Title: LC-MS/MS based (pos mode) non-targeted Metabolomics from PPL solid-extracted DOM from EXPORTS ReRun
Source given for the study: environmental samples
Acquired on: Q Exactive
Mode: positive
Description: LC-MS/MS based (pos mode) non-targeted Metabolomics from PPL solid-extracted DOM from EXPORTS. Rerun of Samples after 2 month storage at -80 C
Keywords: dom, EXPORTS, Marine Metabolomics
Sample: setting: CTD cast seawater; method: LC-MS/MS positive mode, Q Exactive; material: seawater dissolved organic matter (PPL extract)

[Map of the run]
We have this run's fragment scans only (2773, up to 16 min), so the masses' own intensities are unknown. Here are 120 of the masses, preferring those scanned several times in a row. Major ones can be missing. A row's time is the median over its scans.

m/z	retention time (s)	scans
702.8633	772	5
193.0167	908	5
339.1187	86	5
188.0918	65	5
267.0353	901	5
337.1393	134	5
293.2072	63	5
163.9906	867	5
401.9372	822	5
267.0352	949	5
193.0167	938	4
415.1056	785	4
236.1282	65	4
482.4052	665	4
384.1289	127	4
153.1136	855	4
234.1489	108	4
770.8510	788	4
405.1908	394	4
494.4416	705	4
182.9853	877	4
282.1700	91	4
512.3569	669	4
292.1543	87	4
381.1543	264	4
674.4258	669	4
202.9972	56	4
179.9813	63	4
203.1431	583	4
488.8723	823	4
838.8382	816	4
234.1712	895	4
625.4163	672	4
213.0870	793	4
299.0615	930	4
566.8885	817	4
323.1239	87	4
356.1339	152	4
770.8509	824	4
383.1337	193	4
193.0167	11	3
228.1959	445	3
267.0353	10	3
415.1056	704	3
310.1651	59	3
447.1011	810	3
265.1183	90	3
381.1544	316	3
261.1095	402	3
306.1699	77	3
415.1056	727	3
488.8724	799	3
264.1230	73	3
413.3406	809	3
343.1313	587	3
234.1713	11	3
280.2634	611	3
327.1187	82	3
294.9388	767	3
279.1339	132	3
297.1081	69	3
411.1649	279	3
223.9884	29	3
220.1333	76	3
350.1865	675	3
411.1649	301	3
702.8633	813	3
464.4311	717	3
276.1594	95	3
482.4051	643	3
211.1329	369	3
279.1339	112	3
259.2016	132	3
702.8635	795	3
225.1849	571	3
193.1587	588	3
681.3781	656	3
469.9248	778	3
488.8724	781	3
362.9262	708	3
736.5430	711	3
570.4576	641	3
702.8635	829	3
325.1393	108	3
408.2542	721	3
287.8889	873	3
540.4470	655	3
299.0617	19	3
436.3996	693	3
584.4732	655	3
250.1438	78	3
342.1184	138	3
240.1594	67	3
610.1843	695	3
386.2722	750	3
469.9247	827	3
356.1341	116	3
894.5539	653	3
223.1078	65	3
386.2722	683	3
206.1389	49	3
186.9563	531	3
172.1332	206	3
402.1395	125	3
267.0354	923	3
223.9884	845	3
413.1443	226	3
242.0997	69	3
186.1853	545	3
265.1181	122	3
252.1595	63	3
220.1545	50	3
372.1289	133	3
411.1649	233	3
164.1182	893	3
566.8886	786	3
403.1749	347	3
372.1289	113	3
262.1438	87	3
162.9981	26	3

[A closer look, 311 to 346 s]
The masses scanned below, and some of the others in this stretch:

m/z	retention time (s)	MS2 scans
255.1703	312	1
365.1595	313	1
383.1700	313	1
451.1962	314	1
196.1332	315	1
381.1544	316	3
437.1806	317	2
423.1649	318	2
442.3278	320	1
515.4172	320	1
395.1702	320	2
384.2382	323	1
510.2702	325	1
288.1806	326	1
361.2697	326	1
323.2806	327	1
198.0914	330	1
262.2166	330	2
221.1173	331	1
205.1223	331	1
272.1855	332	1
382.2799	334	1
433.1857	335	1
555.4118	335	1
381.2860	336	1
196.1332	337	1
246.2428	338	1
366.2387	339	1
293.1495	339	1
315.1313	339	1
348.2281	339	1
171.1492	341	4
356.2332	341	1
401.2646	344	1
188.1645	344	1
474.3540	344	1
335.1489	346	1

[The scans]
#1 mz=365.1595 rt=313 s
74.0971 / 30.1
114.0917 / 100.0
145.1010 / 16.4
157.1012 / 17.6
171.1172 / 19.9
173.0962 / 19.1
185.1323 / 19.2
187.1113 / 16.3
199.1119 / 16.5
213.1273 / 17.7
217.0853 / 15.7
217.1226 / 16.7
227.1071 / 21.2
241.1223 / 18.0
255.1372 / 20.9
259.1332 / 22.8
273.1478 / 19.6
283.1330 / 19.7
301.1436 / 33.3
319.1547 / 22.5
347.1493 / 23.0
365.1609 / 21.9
Neutral losses: H2O to 347.1493, CH2O2 to 319.1547, CH2O2 + H2O to 301.1436. Fragments: 347.1493 C19H23O6+, 301.1436 C18H21O4+. Likely formula C19H24O7 ([M+H]+, ion C19H25O7+).

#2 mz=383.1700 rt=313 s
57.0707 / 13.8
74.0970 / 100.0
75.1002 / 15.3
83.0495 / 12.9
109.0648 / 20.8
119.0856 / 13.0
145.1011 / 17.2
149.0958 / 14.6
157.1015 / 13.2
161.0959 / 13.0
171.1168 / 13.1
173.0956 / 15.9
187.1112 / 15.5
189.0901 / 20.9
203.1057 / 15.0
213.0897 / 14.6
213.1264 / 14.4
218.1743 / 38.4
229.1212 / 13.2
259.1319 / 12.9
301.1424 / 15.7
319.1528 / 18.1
Tentative composition C19H27O8+. This scan alone may not settle the call.

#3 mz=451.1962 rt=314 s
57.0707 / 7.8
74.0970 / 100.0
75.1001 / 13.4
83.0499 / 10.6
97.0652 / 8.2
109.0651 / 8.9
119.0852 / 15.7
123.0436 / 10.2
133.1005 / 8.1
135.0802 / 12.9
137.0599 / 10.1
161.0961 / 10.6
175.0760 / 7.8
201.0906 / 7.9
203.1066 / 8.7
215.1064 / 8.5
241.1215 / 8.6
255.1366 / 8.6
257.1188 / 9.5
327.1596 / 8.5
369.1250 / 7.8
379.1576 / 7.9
Tentative composition C23H31O9+. This scan alone may not settle the call. Much of the strong signal is not assigned to this ion.

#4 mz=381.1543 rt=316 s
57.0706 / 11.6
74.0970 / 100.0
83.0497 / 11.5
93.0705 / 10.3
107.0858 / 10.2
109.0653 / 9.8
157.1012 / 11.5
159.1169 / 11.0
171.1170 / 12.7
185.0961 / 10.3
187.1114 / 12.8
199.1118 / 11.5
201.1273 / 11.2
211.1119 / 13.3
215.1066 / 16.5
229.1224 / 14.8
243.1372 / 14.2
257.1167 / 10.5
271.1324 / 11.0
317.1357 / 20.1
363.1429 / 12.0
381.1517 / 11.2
Likely formula C19H24O8 ([M+H]+, ion C19H25O8+).

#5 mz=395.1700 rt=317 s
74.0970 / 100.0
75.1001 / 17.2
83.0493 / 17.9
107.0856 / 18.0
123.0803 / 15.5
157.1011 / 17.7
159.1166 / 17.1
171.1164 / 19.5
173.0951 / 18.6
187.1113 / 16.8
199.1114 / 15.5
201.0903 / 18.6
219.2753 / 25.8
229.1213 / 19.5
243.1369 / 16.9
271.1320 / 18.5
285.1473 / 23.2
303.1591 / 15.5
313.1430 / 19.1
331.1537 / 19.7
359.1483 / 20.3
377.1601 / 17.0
Neutral losses: H2O to 377.1601. Composition C20H27O8+; not identified further. This scan alone may not settle the call.

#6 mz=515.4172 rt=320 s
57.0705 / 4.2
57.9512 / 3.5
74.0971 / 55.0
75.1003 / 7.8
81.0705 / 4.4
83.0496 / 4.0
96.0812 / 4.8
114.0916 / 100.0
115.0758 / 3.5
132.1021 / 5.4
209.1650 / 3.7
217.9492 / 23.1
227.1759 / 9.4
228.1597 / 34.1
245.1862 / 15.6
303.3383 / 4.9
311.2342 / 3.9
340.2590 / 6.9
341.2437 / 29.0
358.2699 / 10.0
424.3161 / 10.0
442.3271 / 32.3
Low-mass fragments fit 132.1021 C6H14NO2+, 114.0916 C6H12NO+, 74.0971 C4H12N+. Ranked ion formulas (unconfirmed): C27H55N4O5+ 0.14.

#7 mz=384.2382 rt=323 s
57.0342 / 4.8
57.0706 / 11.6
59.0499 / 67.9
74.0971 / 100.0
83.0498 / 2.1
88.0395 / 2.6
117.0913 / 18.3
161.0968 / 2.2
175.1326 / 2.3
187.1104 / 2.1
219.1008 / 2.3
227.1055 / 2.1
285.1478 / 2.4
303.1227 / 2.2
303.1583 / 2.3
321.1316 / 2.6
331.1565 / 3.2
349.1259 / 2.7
Tentative composition C20H34NO6+.

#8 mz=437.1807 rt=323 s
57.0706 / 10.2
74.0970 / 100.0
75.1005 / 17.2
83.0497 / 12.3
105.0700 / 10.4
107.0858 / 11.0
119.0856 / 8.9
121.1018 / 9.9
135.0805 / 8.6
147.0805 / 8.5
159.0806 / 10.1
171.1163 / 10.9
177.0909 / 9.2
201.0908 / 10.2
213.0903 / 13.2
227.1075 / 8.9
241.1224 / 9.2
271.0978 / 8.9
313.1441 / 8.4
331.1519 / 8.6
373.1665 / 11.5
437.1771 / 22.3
Neutral losses: CH2O2 + H2O to 373.1665. Tentative composition C22H29O9+. This scan alone may not settle the call.

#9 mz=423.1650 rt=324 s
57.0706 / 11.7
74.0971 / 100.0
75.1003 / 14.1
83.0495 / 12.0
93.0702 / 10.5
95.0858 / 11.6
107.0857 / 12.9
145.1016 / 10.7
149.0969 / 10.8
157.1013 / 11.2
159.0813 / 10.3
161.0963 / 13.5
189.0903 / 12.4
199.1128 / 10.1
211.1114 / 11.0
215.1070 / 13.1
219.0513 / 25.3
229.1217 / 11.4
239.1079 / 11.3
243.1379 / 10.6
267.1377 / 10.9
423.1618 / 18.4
Tentative composition C21H27O9+. This scan alone may not settle the call.

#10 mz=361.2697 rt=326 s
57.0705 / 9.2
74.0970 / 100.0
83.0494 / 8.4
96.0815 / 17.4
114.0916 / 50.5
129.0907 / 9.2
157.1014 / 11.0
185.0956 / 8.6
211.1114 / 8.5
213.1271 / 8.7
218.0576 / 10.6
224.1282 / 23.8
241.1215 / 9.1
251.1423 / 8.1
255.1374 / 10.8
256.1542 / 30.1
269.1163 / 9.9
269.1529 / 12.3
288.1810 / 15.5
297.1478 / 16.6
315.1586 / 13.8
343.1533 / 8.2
Tentative composition C18H37N2O5+. This ion alone may not settle the call.

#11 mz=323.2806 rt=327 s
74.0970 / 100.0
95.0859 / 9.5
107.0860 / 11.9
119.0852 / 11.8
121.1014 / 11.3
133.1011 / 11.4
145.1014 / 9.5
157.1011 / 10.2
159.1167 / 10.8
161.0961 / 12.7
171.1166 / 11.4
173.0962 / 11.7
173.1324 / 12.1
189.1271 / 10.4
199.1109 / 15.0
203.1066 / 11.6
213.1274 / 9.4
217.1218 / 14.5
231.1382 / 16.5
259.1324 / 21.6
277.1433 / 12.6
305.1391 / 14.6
Low-mass fragments fit 121.1014 C9H13+, 107.0860 C8H11+, 95.0859 C7H11+, 74.0970 C4H12N+. Ranked ion formulas (unconfirmed): C18H35N4O+ 0.09.

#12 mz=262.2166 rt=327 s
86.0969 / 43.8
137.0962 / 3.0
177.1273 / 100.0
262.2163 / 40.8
Fragment formulas: 177.1273 C12H17O+, 86.0969 C5H12N+. Likely formula C17H27NO ([M+H]+, ion C17H28NO+).
Structure candidates for C17H27NO [M+H]+, most likely first:
- 2-tert-butyl-4-methyl-6-(piperidin-1-ylmethyl)phenol, Cc1cc(CN2CCCCC2)c(O)c(C(C)(C)C)c1: 24%
- none of these: 76%

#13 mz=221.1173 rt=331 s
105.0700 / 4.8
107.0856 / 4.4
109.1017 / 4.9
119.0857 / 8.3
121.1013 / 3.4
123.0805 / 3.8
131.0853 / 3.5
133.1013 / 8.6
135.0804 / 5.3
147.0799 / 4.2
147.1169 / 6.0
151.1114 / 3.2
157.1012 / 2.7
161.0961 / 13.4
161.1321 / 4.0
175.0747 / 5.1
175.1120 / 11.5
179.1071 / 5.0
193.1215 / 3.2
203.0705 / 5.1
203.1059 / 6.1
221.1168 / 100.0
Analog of Eremofortin B (CC(C)=C1CC2(C)C(=CC1=O)C1OC1C(O)C2C); mass difference -28.0313, -C2H4. Formula C13H16O3, [M+H]+. Treat the relationship as a lead only.

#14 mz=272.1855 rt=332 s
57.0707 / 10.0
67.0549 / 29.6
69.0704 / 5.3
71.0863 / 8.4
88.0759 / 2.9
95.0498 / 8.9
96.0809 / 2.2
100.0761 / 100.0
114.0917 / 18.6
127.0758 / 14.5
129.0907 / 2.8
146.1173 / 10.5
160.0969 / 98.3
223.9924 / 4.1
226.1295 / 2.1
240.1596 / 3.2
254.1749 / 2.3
Tentative composition C14H26NO4+.
Structure candidates for C14H25NO4 [M+H]+, most likely first:
- 2-(octanoylamino)-5-oxohexanoic acid, CCCCCCCC(=O)NC(CCC(C)=O)C(=O)O: 10%
- none of these: 90%

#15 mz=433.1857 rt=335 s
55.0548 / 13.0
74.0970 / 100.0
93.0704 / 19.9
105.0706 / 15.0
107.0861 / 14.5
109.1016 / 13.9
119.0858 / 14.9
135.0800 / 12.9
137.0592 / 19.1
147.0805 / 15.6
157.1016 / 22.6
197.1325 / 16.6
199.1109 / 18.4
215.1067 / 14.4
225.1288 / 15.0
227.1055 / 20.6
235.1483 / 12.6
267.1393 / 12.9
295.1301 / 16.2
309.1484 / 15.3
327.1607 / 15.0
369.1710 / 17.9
Neutral losses: CH2O2 + H2O to 369.1710. Tentative composition C23H29O8+.

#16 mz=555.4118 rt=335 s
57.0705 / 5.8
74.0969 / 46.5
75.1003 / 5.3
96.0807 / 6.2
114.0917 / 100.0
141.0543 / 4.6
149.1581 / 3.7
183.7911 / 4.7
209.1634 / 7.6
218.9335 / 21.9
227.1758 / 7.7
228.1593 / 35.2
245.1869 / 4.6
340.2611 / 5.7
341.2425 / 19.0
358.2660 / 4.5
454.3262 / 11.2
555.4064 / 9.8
Likely formula C29H54N4O6 ([M+H]+, ion C29H55N4O6+). This scan alone may not settle the call.
Structure candidates for C29H54N4O6 [M+H]+, most likely first:
- CCCCC(=O)NCCCCCC(=O)NCCCCCC(=O)NCCCCCC(=O)NCCCCCC(=O)O (in silico): 13%
- none of these: 87%

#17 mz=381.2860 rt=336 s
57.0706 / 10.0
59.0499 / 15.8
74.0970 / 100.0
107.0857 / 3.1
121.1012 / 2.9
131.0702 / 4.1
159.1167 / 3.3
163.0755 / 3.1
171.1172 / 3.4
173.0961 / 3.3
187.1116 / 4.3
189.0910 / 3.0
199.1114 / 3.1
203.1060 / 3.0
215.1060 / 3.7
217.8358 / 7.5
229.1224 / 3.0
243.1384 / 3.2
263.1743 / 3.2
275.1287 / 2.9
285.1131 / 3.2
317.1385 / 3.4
Low-mass fragments fit 74.0970 C4H12N+. Ranked ion formulas (unconfirmed): C20H37N4O3+ 0.15.

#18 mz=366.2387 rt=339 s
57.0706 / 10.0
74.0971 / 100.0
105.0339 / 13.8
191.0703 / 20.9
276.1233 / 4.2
Tentative composition C19H32N3O4+. This ion alone may not settle the call.

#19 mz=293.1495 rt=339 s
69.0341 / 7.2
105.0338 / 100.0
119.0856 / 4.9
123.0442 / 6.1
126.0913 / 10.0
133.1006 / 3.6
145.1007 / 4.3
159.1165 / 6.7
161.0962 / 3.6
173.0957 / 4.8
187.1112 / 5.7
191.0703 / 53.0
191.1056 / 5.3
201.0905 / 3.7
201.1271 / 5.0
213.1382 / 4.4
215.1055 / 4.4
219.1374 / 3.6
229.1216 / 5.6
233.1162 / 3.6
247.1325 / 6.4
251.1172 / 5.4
Tentative composition C15H21N2O4+. This ion alone may not settle the call.

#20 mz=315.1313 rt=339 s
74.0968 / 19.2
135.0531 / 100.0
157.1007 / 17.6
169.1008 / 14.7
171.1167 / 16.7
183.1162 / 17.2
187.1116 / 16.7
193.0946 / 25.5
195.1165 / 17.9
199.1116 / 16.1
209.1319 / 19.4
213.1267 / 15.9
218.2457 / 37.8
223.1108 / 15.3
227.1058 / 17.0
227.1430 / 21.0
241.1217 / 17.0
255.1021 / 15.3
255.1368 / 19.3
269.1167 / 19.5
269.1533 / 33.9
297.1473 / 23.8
Low-mass fragments fit 74.0968 C4H12N+.

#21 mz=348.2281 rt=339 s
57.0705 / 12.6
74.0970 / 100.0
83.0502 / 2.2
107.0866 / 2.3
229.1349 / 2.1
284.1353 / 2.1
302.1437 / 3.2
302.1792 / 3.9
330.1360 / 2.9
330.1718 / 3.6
Low-mass fragments fit 74.0970 C4H12N+, 57.0705 C4H9+. Ranked ion formulas (unconfirmed): C19H30N3O3+ 0.38.

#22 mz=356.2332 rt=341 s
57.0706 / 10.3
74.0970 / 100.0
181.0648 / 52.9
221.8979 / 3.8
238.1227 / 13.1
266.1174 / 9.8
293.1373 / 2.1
Peaks explained: 238.1227 C16H16NO+, 181.0648 C13H9O+, 74.0970 C4H12N+. C21H30N3O2+ fits the precursor's mass; [M+H]+ of C21H29N3O2. Structure not assigned.

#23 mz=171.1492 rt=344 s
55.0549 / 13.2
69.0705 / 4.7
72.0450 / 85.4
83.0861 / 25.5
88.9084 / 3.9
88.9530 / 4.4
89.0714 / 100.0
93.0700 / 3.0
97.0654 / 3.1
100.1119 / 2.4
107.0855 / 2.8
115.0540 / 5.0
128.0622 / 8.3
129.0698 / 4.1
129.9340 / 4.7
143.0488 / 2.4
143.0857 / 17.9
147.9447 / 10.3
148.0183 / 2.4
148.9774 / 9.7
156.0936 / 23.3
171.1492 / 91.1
[M+H]+ of C9H18N2O; best candidate, uncertain: 3-Cyclohexyl-1,1-dimethylurea, CN(C)C(=O)NC1CCCCC1.
Structure candidates for C9H18N2O [M+H]+, most likely first:
- 3-Cyclohexyl-1,1-dimethylurea, CN(C)C(=O)NC1CCCCC1: 54%
- none of these: 46%

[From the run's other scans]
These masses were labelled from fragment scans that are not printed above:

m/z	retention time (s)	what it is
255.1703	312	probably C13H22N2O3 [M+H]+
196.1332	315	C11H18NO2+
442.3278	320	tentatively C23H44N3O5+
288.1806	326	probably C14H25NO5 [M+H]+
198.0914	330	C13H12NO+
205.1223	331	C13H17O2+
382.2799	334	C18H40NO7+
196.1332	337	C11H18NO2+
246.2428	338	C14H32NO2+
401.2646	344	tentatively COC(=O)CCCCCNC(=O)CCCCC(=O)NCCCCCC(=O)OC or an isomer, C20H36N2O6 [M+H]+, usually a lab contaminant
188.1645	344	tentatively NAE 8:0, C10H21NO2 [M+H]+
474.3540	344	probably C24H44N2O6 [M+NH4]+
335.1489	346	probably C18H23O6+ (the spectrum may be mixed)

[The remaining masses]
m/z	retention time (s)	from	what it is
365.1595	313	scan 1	probably C19H24O7 [M+H]+
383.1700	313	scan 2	tentatively C19H27O8+
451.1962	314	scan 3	tentatively C23H31O9+ (the spectrum may be mixed)
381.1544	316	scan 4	probably C19H24O8 [M+H]+
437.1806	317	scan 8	tentatively C22H29O9+
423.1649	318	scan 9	tentatively C21H27O9+
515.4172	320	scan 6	not assigned
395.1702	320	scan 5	probably C20H27O8+
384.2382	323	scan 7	tentatively C20H34NO6+
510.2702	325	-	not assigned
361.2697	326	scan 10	tentatively C18H37N2O5+
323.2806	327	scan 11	not assigned
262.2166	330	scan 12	probably C17H27NO [M+H]+
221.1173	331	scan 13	probably C13H16O3 [M+H]+
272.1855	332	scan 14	tentatively C14H26NO4+
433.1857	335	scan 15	tentatively C23H29O8+
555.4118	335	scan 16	probably C29H54N4O6 [M+H]+
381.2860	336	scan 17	not assigned
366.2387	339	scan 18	tentatively C19H32N3O4+
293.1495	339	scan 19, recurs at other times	tentatively C15H21N2O4+ (perhaps background, or a peak's tail)
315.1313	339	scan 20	not assigned
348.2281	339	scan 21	not assigned
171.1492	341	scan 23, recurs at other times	tentatively 3-Cyclohexyl-1,1-dimethylurea, C9H18N2O [M+H]+ (perhaps background, or a peak's tail)
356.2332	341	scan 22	probably C21H29N3O2 [M+H]+